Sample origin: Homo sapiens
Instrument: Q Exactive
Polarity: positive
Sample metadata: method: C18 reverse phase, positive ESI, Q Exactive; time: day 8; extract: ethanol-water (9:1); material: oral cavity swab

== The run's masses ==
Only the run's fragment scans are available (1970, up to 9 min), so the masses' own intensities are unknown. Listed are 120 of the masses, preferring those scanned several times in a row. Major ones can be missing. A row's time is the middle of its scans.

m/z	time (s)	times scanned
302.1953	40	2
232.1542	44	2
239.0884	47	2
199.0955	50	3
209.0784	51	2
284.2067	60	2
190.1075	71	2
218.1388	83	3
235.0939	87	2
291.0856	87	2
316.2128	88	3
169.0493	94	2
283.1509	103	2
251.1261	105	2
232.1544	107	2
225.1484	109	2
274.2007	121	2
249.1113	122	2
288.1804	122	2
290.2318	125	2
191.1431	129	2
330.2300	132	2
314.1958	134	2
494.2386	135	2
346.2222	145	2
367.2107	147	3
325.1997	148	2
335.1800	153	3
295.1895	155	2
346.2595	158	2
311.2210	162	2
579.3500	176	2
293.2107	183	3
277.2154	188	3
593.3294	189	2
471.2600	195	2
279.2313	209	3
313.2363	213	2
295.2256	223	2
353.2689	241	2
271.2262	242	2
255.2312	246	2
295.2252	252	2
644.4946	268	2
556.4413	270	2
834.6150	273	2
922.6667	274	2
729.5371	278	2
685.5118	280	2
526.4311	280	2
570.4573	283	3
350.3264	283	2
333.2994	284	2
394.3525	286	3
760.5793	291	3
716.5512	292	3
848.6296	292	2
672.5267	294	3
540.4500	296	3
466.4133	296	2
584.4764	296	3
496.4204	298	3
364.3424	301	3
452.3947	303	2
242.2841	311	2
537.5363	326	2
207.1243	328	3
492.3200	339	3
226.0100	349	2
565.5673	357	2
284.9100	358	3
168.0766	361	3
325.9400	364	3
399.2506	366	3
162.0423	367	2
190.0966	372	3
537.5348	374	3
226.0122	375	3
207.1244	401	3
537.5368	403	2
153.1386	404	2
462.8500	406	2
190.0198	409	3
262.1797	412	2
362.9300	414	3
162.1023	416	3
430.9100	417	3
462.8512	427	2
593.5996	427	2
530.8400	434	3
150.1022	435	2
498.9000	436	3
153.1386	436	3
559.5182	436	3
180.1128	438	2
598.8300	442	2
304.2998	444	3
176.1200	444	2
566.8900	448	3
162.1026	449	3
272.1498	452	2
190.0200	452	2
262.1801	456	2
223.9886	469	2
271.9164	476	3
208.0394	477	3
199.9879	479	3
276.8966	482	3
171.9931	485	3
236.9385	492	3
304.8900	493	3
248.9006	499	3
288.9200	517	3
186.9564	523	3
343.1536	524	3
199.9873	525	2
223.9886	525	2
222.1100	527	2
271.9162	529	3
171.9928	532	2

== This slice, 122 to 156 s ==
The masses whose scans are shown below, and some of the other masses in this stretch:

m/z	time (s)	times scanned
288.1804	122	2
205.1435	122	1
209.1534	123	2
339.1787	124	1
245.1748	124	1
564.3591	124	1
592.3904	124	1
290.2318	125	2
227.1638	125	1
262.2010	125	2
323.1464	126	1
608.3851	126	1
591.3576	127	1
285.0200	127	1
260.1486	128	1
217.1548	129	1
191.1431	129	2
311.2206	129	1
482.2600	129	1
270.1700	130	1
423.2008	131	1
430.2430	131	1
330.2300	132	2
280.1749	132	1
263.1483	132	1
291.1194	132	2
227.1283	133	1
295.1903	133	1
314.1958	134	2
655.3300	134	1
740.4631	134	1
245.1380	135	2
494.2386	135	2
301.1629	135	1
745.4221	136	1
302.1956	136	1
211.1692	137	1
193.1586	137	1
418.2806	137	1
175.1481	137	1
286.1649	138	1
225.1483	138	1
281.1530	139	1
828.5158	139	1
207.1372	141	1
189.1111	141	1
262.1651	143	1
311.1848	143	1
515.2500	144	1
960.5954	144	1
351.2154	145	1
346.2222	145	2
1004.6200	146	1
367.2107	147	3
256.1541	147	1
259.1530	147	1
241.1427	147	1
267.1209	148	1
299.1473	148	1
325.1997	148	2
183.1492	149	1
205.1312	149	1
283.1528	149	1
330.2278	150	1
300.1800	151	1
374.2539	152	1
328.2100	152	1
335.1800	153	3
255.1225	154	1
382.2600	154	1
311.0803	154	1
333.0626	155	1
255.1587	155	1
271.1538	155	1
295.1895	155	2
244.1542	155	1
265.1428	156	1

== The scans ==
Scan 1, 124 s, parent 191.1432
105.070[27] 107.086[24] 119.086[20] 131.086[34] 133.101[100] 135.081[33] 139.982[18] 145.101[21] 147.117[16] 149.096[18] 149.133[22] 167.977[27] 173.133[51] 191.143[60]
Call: Composition C13H19O+; not identified further.
Annotated peaks: 191.143 = C13H19O+ (precursor); 173.133 = C13H17+ (H2O lost); 149.133 = C11H17+ (C2H2O lost); 149.096 = C10H13O+ (C3H6 lost); 147.117 = C11H15+ (C2H4O lost); 145.101 = C11H13+ (C2H6O lost); 135.081 = C9H11O+ (C4H8 lost); 133.101 = C10H13+ (C3H6O lost); 131.086 = C10H11+ (C3H8O lost); 119.086 = C9H11+ (C4H8O lost); 107.086 = C8H11+ (C5H8O lost); 105.070 = C8H9+ (C5H10O lost)

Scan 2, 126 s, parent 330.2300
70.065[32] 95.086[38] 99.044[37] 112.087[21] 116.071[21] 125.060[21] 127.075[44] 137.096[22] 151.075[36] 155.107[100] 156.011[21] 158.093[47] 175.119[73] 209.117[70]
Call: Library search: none. No formula scored well. Low-mass fragments fit 116.071 C5H10NO2+, 95.086 C7H11+, 70.065 C4H8N+.

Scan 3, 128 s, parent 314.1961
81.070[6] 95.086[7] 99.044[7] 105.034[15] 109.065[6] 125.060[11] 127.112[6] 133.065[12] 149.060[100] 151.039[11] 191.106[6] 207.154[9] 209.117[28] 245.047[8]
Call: Ion formula probably C16H28NO5+.
Possible structures for C16H24O5 [M+NH4]+ (probability): 0.08 2-[2-(2-propan-2-yloxyethoxy)ethoxy]ethyl benzoate, CC(C)OCCOCCOCCOC(=O)c1ccccc1; 0.03 2-[2-(2-propoxyethoxy)ethoxy]ethyl benzoate, CCCOCCOCCOCCOC(=O)c1ccccc1 (in silico); 0.89 something else
Annotated peaks: 209.117 = C12H17O3+; 151.039 = C8H7O3+; 149.060 = C9H9O2+; 133.065 = C9H9O+; 127.112 = C8H15O+; 125.060 = C7H9O2+; 109.065 = C7H9O+; 105.034 = C7H5O+; 99.044 = C5H7O2+; 95.086 = C7H11+; 81.070 = C6H9+

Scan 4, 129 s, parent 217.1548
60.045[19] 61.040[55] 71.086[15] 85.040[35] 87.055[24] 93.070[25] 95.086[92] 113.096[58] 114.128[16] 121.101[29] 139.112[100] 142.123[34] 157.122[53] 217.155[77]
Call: Likely formula C10H20N2O3 ([M+H]+, ion C10H21N2O3+).
Annotated peaks: 217.155 = C10H21N2O3+ (precursor); 157.122 = C9H17O2+ (CH4N2O lost); 142.123 = C8H16NO+ (C2H5NO2 lost); 139.112 = C9H15O+ (CH6N2O2 lost); 121.101 = C9H13+; 114.128 = C7H16N+; 113.096 = C7H13O+; 95.086 = C7H11+; 93.070 = C7H9+; 87.055 = C3H7N2O+; 85.040 = C3H5N2O+; 71.086 = C5H11+; 60.045 = C2H6NO+

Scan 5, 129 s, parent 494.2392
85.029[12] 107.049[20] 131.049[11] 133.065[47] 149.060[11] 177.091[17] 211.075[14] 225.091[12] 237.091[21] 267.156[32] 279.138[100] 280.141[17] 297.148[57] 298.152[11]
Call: Likely formula C25H32O9 ([M+NH4]+, ion C25H36NO9+).
Annotated peaks: 297.148 = C19H21O3+; 237.091 = C16H13O2+; 225.091 = C15H13O2+; 211.075 = C14H11O2+; 177.091 = C11H13O2+; 149.060 = C9H9O2+; 133.065 = C9H9O+; 131.049 = C9H7O+; 107.049 = C7H7O+; 85.029 = C4H5O2+

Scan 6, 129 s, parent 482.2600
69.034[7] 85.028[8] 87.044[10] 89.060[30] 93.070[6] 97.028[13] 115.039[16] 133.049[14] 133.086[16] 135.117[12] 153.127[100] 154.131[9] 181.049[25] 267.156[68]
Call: Likely formula C21H36O11 ([M+NH4]+, ion C21H40NO11+).
Possible structures for C21H36O11 [M+NH4]+ (probability): 0.13 C=CC1(C)CCC(C(C)(C)OC2OC(COC3OCC(O)(CO)C3O)C(O)C(O)C2O)O1; 0.04 CC1(C)C2CCC(O)(COC3OC(COC4OCC(O)(CO)C4O)C(O)C(O)C3O)C1C2; 0.04 CC1(C)OC2(C)CCC1CC2OC1OC(COC2OCC(O)(CO)C2O)C(O)C(O)C1O; 0.04 Linalool oxide D 3-[apiosyl-(1->6)-glucoside], C=CC1(C)CCC(OC2OC(COC3OCC(O)(CO)C3O)C(O)C(O)C2O)C(C)(C)O1; 0.75 something else
Annotated peaks: 181.049 = C9H9O4+; 153.127 = C10H17O+; 135.117 = C10H15+; 133.086 = C6H13O3+; 133.049 = C5H9O4+; 115.039 = C5H7O3+; 97.028 = C5H5O2+; 93.070 = C7H9+; 89.060 = C4H9O2+; 87.044 = C4H7O2+; 85.028 = C4H5O2+; 69.034 = C4H5O+

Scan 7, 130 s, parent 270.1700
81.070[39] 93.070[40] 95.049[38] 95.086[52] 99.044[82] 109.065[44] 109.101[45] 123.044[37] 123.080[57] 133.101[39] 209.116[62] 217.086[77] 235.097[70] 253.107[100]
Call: Ion formula probably C14H24NO4+. Another ion of the same compound would help confirm this.
Annotated peaks: 133.101 = C10H13+; 123.080 = C8H11O+; 123.044 = C7H7O2+; 109.101 = C8H13+; 109.065 = C7H9O+; 99.044 = C5H7O2+; 95.086 = C7H11+; 95.049 = C6H7O+; 93.070 = C7H9+; 81.070 = C6H9+

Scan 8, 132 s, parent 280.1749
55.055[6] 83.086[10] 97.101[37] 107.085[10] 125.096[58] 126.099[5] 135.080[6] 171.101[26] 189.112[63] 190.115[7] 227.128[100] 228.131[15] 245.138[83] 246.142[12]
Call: Likely formula C12H22O6 ([M+NH4]+, ion C12H26NO6+).
Annotated peaks: 245.138 = C12H21O5+ (H2O + NH3 lost); 227.128 = C12H19O4+ (2 H2O + NH3 lost); 189.112 = C9H17O4+ (C3H9NO2 lost); 171.101 = C9H15O3+; 135.080 = C9H11O+; 125.096 = C8H13O+; 107.085 = C8H11+; 97.101 = C7H13+; 83.086 = C6H11+; 55.055 = C4H7+

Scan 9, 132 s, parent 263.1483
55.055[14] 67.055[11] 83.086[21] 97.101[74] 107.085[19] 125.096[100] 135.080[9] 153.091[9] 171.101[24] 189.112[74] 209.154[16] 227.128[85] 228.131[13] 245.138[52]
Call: Appears at about the same time as scan 8, and the two masses fit one molecule, C12H22O6, as [M+NH4]+ there and [M+H]+ here. [M+H]+ of C12H22O6. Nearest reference: MG 9:1;O2; the fit is partial. The places of the oxygens and of any double bond are not determined.
Annotated peaks: 245.138 = C12H21O5+ (H2O lost); 227.128 = C12H19O4+ (2 H2O lost); 189.112 = C9H17O4+ (C3H6O2 lost); 171.101 = C9H15O3+ (C3H8O3 lost); 153.091 = C9H13O2+; 135.080 = C9H11O+; 125.096 = C8H13O+; 107.085 = C8H11+; 97.101 = C7H13+; 83.086 = C6H11+; 67.055 = C5H7+; 55.055 = C4H7+

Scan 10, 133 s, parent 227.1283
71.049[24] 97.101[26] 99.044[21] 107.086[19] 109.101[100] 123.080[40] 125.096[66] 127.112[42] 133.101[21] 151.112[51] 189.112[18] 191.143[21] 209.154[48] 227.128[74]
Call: Comes out with scan 9, and together they fit one molecule, C12H22O6, as [M+H]+ there and [M+H-2H2O]+ here. So this ion is probably C12H19O4+.
Annotated peaks: 227.128 = C12H19O4+ (precursor); 189.112 = C9H17O4+ (C3H2 lost); 151.112 = C10H15O+ (C2H4O3 lost); 133.101 = C10H13+ (C2H6O4 lost); 127.112 = C8H15O+; 125.096 = C8H13O+; 123.080 = C8H11O+; 109.101 = C8H13+; 107.086 = C8H11+; 99.044 = C5H7O2+; 97.101 = C7H13+; 71.049 = C4H7O+

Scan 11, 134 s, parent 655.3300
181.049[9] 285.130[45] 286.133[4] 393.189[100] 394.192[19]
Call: Ion formula probably C32H48N4NaO9+.

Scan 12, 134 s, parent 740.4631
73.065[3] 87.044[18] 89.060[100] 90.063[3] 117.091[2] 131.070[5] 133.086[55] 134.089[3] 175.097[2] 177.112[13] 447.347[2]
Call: Likely HO-PEG16-OH, OCCOCCOCCOCCOCCOCCOCCOCCOCCOCCOCCOCCOCCOCCOCCOCCO (C32H66O17, [M+NH4]+). Likely class: Organooxygen compounds.
Possible structures for C32H66O17 [M+NH4]+ (probability): 0.84 HO-PEG16-OH, OCCOCCOCCOCCOCCOCCOCCOCCOCCOCCOCCOCCOCCOCCOCCOCCO; 0.16 something else
Annotated peaks: 177.112 = C8H17O4+ (*CCOCCOCCOCCO); 133.086 = C6H13O3+ (*CCOCCOCCO); 131.070 = C6H11O3+; 89.060 = C4H9O2+ (*CCOCCO); 87.044 = C4H7O2+

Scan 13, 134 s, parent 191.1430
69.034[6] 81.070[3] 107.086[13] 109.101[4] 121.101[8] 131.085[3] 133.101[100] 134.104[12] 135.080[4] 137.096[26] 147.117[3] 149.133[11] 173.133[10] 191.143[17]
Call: Composition C13H19O+; not identified further.
Annotated peaks: 191.143 = C13H19O+ (precursor); 173.133 = C13H17+ (H2O lost); 149.133 = C11H17+ (C2H2O lost); 137.096 = C9H13O+ (C4H6 lost); 133.101 = C10H13+ (C3H6O lost); 121.101 = C9H13+ (C4H6O lost); 109.101 = C8H13+ (C5H6O lost); 107.086 = C8H11+ (C5H8O lost); 69.034 = C4H5O+

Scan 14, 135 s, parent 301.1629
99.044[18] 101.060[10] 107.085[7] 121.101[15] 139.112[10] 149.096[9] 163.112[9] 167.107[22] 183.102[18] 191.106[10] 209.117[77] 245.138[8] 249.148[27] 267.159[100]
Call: Composition C15H25O6+; not identified further.
Annotated peaks: 245.138 = C12H21O5+ (C3H4O lost); 209.117 = C12H17O3+ (C3H8O3 lost); 191.106 = C12H15O2+; 183.102 = C10H15O3+; 167.107 = C10H15O2+; 163.112 = C11H15O+; 149.096 = C10H13O+; 139.112 = C9H15O+; 121.101 = C9H13+; 107.085 = C8H11+; 101.060 = C5H9O2+; 99.044 = C5H7O2+

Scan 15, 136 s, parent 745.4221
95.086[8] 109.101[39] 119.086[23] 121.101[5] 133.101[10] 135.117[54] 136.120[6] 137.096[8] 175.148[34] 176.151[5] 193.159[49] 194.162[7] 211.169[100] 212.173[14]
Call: Appears at about the same time as scan 12, and together they fit one molecule, C32H66O17, as [M+NH4]+ there and [M+Na]+ here. [M+Na]+ of C32H66O17; a weak lead is HO-PEG16-OH, OCCOCCOCCOCCOCCOCCOCCOCCOCCOCCOCCOCCOCCOCCOCCOCCO or something close to it. This scan alone may not settle the call.
Possible structures for C32H66O17 [M+Na]+ (probability): 0.30 HO-PEG16-OH, OCCOCCOCCOCCOCCOCCOCCOCCOCCOCCOCCOCCOCCOCCOCCOCCO; 0.70 something else
Annotated peaks: 211.169 = C13H23O2+; 193.159 = C13H21O+; 175.148 = C13H19+; 137.096 = C9H13O+; 135.117 = C10H15+; 133.101 = C10H13+; 121.101 = C9H13+; 119.086 = C9H11+; 109.101 = C8H13+; 95.086 = C7H11+

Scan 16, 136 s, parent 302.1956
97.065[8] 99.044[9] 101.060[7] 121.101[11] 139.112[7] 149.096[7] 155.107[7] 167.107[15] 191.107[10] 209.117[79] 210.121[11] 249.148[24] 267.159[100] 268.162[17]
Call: Likely formula C15H24O5 ([M+NH4]+, ion C15H28NO5+).
Annotated peaks: 267.159 = C15H23O4+ (H2O + NH3 lost); 249.148 = C15H21O3+ (2 H2O + NH3 lost); 209.117 = C12H17O3+; 191.107 = C12H15O2+; 167.107 = C10H15O2+; 155.107 = C9H15O2+; 149.096 = C10H13O+; 139.112 = C9H15O+; 121.101 = C9H13+; 101.060 = C5H9O2+; 99.044 = C5H7O2+; 97.065 = C6H9O+

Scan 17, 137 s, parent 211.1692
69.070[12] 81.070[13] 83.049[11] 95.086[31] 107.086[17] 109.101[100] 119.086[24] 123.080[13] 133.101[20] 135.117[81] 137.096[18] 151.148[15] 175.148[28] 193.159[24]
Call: Composition C13H23O2+; not identified further.
Annotated peaks: 193.159 = C13H21O+ (H2O lost); 175.148 = C13H19+ (2 H2O lost); 151.148 = C11H19+ (C2H4O2 lost); 137.096 = C9H13O+ (C4H10O lost); 135.117 = C10H15+ (C3H8O2 lost); 133.101 = C10H13+; 123.080 = C8H11O+ (C5H12O lost); 109.101 = C8H13+; 107.086 = C8H11+; 95.086 = C7H11+; 83.049 = C5H7O+; 81.070 = C6H9+; 69.070 = C5H9+

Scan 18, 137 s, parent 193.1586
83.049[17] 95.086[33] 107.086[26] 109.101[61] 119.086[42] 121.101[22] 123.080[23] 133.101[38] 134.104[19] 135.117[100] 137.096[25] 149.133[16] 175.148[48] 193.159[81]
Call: Composition C13H21O+; not identified further.
Annotated peaks: 193.159 = C13H21O+ (precursor); 175.148 = C13H19+ (H2O lost); 149.133 = C11H17+ (C2H4O lost); 137.096 = C9H13O+ (C4H8 lost); 135.117 = C10H15+ (C3H6O lost); 133.101 = C10H13+ (C3H8O lost); 123.080 = C8H11O+ (C5H10 lost); 121.101 = C9H13+ (C4H8O lost); 119.086 = C9H11+ (C4H10O lost); 109.101 = C8H13+ (C5H8O lost); 107.086 = C8H11+ (C5H10O lost); 95.086 = C7H11+ (C6H10O lost); 83.049 = C5H7O+

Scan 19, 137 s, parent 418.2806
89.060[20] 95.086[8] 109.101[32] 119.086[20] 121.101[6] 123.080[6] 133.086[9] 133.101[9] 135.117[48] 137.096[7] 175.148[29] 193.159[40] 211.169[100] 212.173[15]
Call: Likely formula C21H36O7 ([M+NH4]+, ion C21H40NO7+).
Annotated peaks: 211.169 = C13H23O2+; 193.159 = C13H21O+; 175.148 = C13H19+; 137.096 = C9H13O+; 135.117 = C10H15+; 133.101 = C10H13+; 133.086 = C6H13O3+; 123.080 = C8H11O+; 121.101 = C9H13+; 119.086 = C9H11+; 109.101 = C8H13+; 95.086 = C7H11+; 89.060 = C4H9O2+

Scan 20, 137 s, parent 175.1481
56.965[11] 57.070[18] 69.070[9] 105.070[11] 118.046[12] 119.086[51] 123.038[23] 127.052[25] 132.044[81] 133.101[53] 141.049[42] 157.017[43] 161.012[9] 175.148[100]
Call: Ion formula probably C13H19+.

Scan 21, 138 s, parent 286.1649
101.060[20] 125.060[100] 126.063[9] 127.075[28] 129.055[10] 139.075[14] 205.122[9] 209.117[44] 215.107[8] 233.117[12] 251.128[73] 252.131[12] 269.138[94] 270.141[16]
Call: Likely formula C14H20O5 ([M+NH4]+, ion C14H24NO5+).
Possible structures for C14H20O5 [M+NH4]+ (probability): 0.47 CC1(C2CCC(C3(C)CCC(=O)O3)O2)CCC(=O)O1; 0.53 something else
Annotated peaks: 269.138 = C14H21O5+ (NH3 lost); 251.128 = C14H19O4+ (H2O + NH3 lost); 233.117 = C14H17O3+ (2 H2O + NH3 lost); 215.107 = C14H15O2+; 209.117 = C12H17O3+ (C2H7NO2 lost); 205.122 = C13H17O2+; 139.075 = C8H11O2+; 129.055 = C6H9O3+; 127.075 = C7H11O2+; 125.060 = C7H9O2+; 101.060 = C5H9O2+

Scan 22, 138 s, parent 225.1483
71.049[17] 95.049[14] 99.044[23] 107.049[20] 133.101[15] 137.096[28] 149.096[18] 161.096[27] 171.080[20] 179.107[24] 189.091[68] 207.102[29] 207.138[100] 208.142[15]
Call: Likely formula C13H20O3 ([M+H]+, ion C13H21O3+).
Annotated peaks: 207.138 = C13H19O2+ (H2O lost); 179.107 = C11H15O2+ (C2H6O lost); 161.096 = C11H13O+; 149.096 = C10H13O+ (C3H8O2 lost); 137.096 = C9H13O+ (C4H8O2 lost); 133.101 = C10H13+ (C3H8O3 lost); 107.049 = C7H7O+; 99.044 = C5H7O2+; 95.049 = C6H7O+; 71.049 = C4H7O+

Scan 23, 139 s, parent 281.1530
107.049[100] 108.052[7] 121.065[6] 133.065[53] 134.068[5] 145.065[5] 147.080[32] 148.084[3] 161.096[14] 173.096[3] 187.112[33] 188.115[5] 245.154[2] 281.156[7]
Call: Composition C19H21O2+; not identified further.
Annotated peaks: 281.156 = C19H21O2+ (precursor); 187.112 = C13H15O+ (C6H6O lost); 161.096 = C11H13O+; 147.080 = C10H11O+; 145.065 = C10H9O+; 133.065 = C9H9O+; 121.065 = C8H9O+; 107.049 = C7H7O+

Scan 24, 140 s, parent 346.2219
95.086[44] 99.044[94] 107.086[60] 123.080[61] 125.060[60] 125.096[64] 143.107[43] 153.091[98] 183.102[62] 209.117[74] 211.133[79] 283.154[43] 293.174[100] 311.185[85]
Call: Likely formula C17H28O6 ([M+NH4]+, ion C17H32NO6+).
Annotated peaks: 311.185 = C17H27O5+ (H2O + NH3 lost); 293.174 = C17H25O4+ (2 H2O + NH3 lost); 283.154 = C15H23O5+; 211.133 = C12H19O3+; 183.102 = C10H15O3+; 153.091 = C9H13O2+; 143.107 = C8H15O2+; 125.096 = C8H13O+; 125.060 = C7H9O2+; 123.080 = C8H11O+; 107.086 = C8H11+; 99.044 = C5H7O2+; 95.086 = C7H11+

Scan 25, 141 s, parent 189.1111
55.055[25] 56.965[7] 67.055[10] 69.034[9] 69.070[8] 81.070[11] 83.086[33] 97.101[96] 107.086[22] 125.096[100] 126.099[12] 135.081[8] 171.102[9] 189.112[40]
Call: Composition C9H17O4+; not identified further.
Annotated peaks: 189.112 = C9H17O4+ (precursor); 171.102 = C9H15O3+ (H2O lost); 135.081 = C9H11O+ (3 H2O lost); 125.096 = C8H13O+ (CH2O2 + H2O lost); 107.086 = C8H11+; 97.101 = C7H13+ (C2H4O4 lost); 83.086 = C6H11+; 81.070 = C6H9+; 69.070 = C5H9+; 69.034 = C4H5O+; 67.055 = C5H7+; 55.055 = C4H7+

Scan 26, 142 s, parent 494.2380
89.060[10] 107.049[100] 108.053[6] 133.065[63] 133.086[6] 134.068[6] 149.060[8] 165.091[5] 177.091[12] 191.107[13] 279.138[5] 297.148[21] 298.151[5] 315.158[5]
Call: 1,7-bis(4-hydroxyphenyl)-5-[(2R,3R,4S,5S,6R)-3,4,5-trihydroxy-6-(hydroxymethyl)oxan-2-yl]oxyheptan-3-one, C25H32O9, [M+NH4]+, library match (level 2). SMILES O=C(CCc1ccc(O)cc1)CC(CCc1ccc(O)cc1)OC1OC(CO)C(O)C(O)C1O Stereochemistry is not determined. Compound class: Phenylpropanoids and polyketides > Diarylheptanoids.
Annotated peaks: 315.158 = C19H23O4+; 297.148 = C19H21O3+; 191.107 = C12H15O2+; 177.091 = C11H13O2+; 165.091 = C10H13O2+; 149.060 = C9H9O2+; 133.065 = C9H9O+; 107.049 = C7H7O+

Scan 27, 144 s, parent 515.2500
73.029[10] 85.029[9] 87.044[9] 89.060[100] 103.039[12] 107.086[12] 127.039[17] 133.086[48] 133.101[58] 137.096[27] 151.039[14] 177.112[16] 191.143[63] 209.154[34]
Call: Likely formula C25H38O11 ([M+H]+, ion C25H39O11+). Likely class: Saccharolipids.
Possible structures for C25H38O11 [M+H]+ (probability): 0.08 CC1=CC(=O)CC(C)(C)C1C=CC(C)OC1OC(CO)C(O)C(OC(=O)CC(C)(O)CC(=O)O)C1O (in silico); 0.07 CC1=CC(=O)CC(C)(C)C1C=CC(C)OC1OC(COC(=O)CC(C)(O)CC(=O)O)C(O)C(O)C1O (in silico); 0.85 something else
Annotated peaks: 209.154 = C13H21O2+; 191.143 = C13H19O+; 177.112 = C8H17O4+; 151.039 = C8H7O3+; 137.096 = C9H13O+; 133.101 = C10H13+; 133.086 = C6H13O3+; 127.039 = C6H7O3+; 107.086 = C8H11+; 103.039 = C4H7O3+; 89.060 = C4H9O2+; 87.044 = C4H7O2+; 85.029 = C4H5O2+; 73.029 = C3H5O2+

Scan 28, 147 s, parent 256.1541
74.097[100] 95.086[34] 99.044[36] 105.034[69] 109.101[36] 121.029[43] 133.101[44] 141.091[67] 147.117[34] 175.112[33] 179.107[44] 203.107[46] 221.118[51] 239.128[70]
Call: Ion formula probably C13H22NO4+.
Annotated peaks: 239.128 = C13H19O4+ (NH3 lost); 221.118 = C13H17O3+ (H2O + NH3 lost); 203.107 = C13H15O2+ (2 H2O + NH3 lost); 179.107 = C11H15O2+ (C2H7NO2 lost); 175.112 = C12H15O+; 147.117 = C11H15+; 141.091 = C8H13O2+; 133.101 = C10H13+; 121.029 = C7H5O2+; 109.101 = C8H13+; 105.034 = C7H5O+; 99.044 = C5H7O2+; 95.086 = C7H11+

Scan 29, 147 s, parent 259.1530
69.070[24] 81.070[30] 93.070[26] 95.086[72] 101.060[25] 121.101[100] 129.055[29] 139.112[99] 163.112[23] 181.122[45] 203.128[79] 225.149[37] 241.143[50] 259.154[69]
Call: Likely formula C13H22O5 ([M+H]+, ion C13H23O5+).
Possible structures for C13H22O5 [M+H]+ (probability): 0.09 10-(oxiran-2-ylmethoxy)-10-oxodecanoic acid, O=C(O)CCCCCCCCC(=O)OCC1CO1; 0.03 O=C1CCCCCCCCC(=O)OCC(O)CO1 (in silico); 0.88 something else
Annotated peaks: 259.154 = C13H23O5+ (precursor); 241.143 = C13H21O4+ (H2O lost); 203.128 = C10H19O4+ (C3H4O lost); 181.122 = C11H17O2+ (C2H6O3 lost); 163.112 = C11H15O+; 139.112 = C9H15O+; 129.055 = C6H9O3+; 121.101 = C9H13+; 101.060 = C5H9O2+; 95.086 = C7H11+; 93.070 = C7H9+; 81.070 = C6H9+; 69.070 = C5H9+

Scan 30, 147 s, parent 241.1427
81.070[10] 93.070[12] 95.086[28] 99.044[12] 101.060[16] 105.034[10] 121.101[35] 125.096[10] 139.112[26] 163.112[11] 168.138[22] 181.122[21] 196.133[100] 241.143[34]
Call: Appears at about the same time as scan 29, and the two masses fit one molecule, C13H22O5, as [M+H]+ there and [M+H-H2O]+ here. The ion is then C13H21O4+.
Possible structures for C13H20O4 [M+H]+ (probability): 0.04 bis(prop-2-enyl) heptanedioate, C=CCOC(=O)CCCCCC(=O)OCC=C; 0.03 C#CCOC(=O)CCCCCCCCC(=O)O (in silico); 0.03 9-acetyloxynona-2,7-dienyl acetate, CC(=O)OCC=CCCCC=CCOC(C)=O; 0.90 something else
Annotated peaks: 241.143 = C13H21O4+ (precursor); 181.122 = C11H17O2+ (C2H4O2 lost); 163.112 = C11H15O+ (C2H6O3 lost); 139.112 = C9H15O+; 125.096 = C8H13O+; 121.101 = C9H13+; 105.034 = C7H5O+; 101.060 = C5H9O2+; 99.044 = C5H7O2+; 95.086 = C7H11+; 93.070 = C7H9+; 81.070 = C6H9+

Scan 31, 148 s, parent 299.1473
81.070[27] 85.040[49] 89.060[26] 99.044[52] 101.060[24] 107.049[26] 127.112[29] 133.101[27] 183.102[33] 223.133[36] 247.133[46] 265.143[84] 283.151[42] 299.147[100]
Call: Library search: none. No formula scored well. Low-mass fragments fit 133.101 C10H13+, 89.060 C4H9O2+, 85.040 C3H5N2O+, 81.070 C6H9+.

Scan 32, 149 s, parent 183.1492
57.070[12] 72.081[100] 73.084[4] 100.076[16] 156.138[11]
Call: Composition C10H19N2O+; not identified further.
Annotated peaks: 156.138 = C9H18NO+ (HCN lost); 100.076 = C5H10NO+ (C5H9N lost); 72.081 = C4H10N+; 57.070 = C4H9+

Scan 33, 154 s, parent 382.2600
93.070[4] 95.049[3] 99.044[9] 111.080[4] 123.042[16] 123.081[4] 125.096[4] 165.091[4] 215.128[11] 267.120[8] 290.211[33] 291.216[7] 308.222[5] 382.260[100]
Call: Ion formula probably C21H36NO5+.
Annotated peaks: 382.260 = C21H36NO5+ (precursor); 308.222 = C18H30NO3+ (C3H6O2 lost); 290.211 = C18H28NO2+ (C3H8O3 lost); 215.128 = C11H19O4+; 165.091 = C10H13O2+; 125.096 = C8H13O+; 123.081 = C8H11O+; 111.080 = C7H11O+; 99.044 = C5H7O2+; 95.049 = C6H7O+; 93.070 = C7H9+

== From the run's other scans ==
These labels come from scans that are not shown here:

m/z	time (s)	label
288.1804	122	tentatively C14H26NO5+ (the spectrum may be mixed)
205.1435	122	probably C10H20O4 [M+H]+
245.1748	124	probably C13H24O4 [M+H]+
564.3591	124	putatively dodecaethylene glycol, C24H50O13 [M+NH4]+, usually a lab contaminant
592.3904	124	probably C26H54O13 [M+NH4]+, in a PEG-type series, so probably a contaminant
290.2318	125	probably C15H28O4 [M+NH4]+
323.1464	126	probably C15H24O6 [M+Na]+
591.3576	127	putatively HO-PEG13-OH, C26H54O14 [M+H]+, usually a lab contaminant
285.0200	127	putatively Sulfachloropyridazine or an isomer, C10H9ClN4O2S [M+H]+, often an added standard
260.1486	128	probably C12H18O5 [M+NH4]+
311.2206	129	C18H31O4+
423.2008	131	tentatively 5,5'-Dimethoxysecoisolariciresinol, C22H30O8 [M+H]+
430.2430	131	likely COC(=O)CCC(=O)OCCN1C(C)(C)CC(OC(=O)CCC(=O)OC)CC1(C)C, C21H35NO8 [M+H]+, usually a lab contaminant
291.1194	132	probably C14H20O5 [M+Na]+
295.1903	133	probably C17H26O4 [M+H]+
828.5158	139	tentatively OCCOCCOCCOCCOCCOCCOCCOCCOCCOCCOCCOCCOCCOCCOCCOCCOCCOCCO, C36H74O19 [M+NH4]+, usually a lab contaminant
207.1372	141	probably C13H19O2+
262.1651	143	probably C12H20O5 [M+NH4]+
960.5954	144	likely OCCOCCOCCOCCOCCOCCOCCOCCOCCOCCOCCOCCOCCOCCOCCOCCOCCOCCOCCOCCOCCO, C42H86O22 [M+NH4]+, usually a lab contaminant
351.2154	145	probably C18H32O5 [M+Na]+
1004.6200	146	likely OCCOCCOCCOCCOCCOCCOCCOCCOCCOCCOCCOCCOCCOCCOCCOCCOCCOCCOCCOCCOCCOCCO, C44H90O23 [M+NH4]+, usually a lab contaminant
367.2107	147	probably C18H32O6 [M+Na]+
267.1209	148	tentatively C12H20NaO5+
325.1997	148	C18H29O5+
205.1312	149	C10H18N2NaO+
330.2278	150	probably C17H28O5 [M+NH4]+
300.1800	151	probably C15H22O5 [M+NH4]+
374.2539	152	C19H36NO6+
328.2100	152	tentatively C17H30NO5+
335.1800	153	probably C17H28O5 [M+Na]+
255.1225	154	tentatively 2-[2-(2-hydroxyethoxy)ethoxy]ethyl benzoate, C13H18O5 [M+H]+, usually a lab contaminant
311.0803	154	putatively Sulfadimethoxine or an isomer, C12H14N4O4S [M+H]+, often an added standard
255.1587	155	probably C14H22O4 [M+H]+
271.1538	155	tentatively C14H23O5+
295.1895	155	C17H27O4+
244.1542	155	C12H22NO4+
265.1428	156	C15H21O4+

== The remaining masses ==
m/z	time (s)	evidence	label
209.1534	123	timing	probably [M+H-2H2O]+ of the molecule that gives 245.1748 (C13H24O4)
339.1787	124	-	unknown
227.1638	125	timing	probably [M+H-H2O]+ of the molecule that gives 245.1748 (C13H24O4)
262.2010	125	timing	probably [M+NH4]+ of the molecule that gives 245.1748 (C13H24O4)
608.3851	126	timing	probably [M+NH4]+ of the molecule that gives 591.3576 (putatively HO-PEG13-OH), usually a lab contaminant
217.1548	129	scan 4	probably C10H20N2O3 [M+H]+
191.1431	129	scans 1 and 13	C13H19O+
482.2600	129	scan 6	probably C21H36O11 [M+NH4]+
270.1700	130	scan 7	tentatively C14H24NO4+
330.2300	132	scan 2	unknown
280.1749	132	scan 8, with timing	probably [M+NH4]+ of the molecule that gives 263.1483 (tentatively MG 9:1;O2 or an isomer)
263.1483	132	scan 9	tentatively MG 9:1;O2 or an isomer, C12H22O6 [M+H]+
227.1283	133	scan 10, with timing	probably [M+H-2H2O]+ of the molecule that gives 263.1483 (tentatively MG 9:1;O2 or an isomer)
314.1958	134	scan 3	tentatively C16H28NO5+
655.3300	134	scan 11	tentatively C32H48N4NaO9+
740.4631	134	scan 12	likely HO-PEG16-OH, C32H66O17 [M+NH4]+, usually a lab contaminant
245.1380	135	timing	probably [M+H-H2O]+ of the molecule that gives 263.1483 (tentatively MG 9:1;O2 or an isomer)
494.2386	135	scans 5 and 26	putatively 1,7-bis(4-hydroxyphenyl)-5-[(2R,3R,4S,5S,6R)-3,4,5-trihydroxy-6-(hydroxymethyl)oxan-2-yl]oxyheptan-3-one or an isomer, C25H32O9 [M+NH4]+
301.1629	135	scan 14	C15H25O6+
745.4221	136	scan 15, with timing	probably [M+Na]+ of the molecule that gives 740.4631 (likely HO-PEG16-OH), usually a lab contaminant
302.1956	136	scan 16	probably C15H24O5 [M+NH4]+
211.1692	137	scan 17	C13H23O2+
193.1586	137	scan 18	C13H21O+
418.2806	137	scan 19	probably C21H36O7 [M+NH4]+
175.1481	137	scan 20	tentatively C13H19+
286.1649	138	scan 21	probably C14H20O5 [M+NH4]+
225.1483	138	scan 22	probably C13H20O3 [M+H]+
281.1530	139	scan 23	C19H21O2+
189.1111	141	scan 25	C9H17O4+
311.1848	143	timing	probably [M+H-H2O]+ of the molecule that gives 346.2222 (C17H28O6)
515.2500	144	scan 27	probably C25H38O11 [M+H]+
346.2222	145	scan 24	probably C17H28O6 [M+NH4]+
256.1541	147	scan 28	tentatively C13H22NO4+
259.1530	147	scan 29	probably C13H22O5 [M+H]+
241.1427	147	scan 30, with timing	probably [M+H-H2O]+ of the molecule that gives 259.1530 (C13H22O5)
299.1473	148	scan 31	unknown
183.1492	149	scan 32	C10H19N2O+
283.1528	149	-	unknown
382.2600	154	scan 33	tentatively C21H36NO5+
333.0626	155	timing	probably [M+Na]+ of the molecule that gives 311.0803 (putatively Sulfadimethoxine or an isomer), often an added standard

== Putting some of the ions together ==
- At 124 s, 4 masses probably come from one molecule, C13H24O4: 245.1748 [M+H]+, 262.2010 [M+NH4]+, 227.1638 [M+H-H2O]+ and 209.1534 [M+H-2H2O]+.
- At 127 s, 2 masses probably come from one molecule, putatively HO-PEG13-OH (C26H54O14), usually a lab contaminant: 591.3576 [M+H]+ and 608.3851 [M+NH4]+.
- At 132 s, 4 masses probably come from one molecule, tentatively MG 9:1;O2 or an isomer (C12H22O6): 263.1483 [M+H]+, 280.1749 [M+NH4]+, 245.1380 [M+H-H2O]+ and 227.1283 [M+H-2H2O]+.
- At 134 s, 2 masses probably come from one molecule, likely HO-PEG16-OH (C32H66O17), usually a lab contaminant: 740.4631 [M+NH4]+ and 745.4221 [M+Na]+.
- At 145 s, 2 masses probably come from one molecule, C17H28O6: 346.2222 [M+NH4]+ and 311.1848 [M+H-H2O]+.
- At 147 s, 2 masses probably come from one molecule, C13H22O5: 259.1530 [M+H]+ and 241.1427 [M+H-H2O]+.
- At 154 s, 2 masses probably come from one molecule, putatively Sulfadimethoxine or an isomer (C12H14N4O4S), often an added standard: 311.0803 [M+H]+ and 333.0626 [M+Na]+.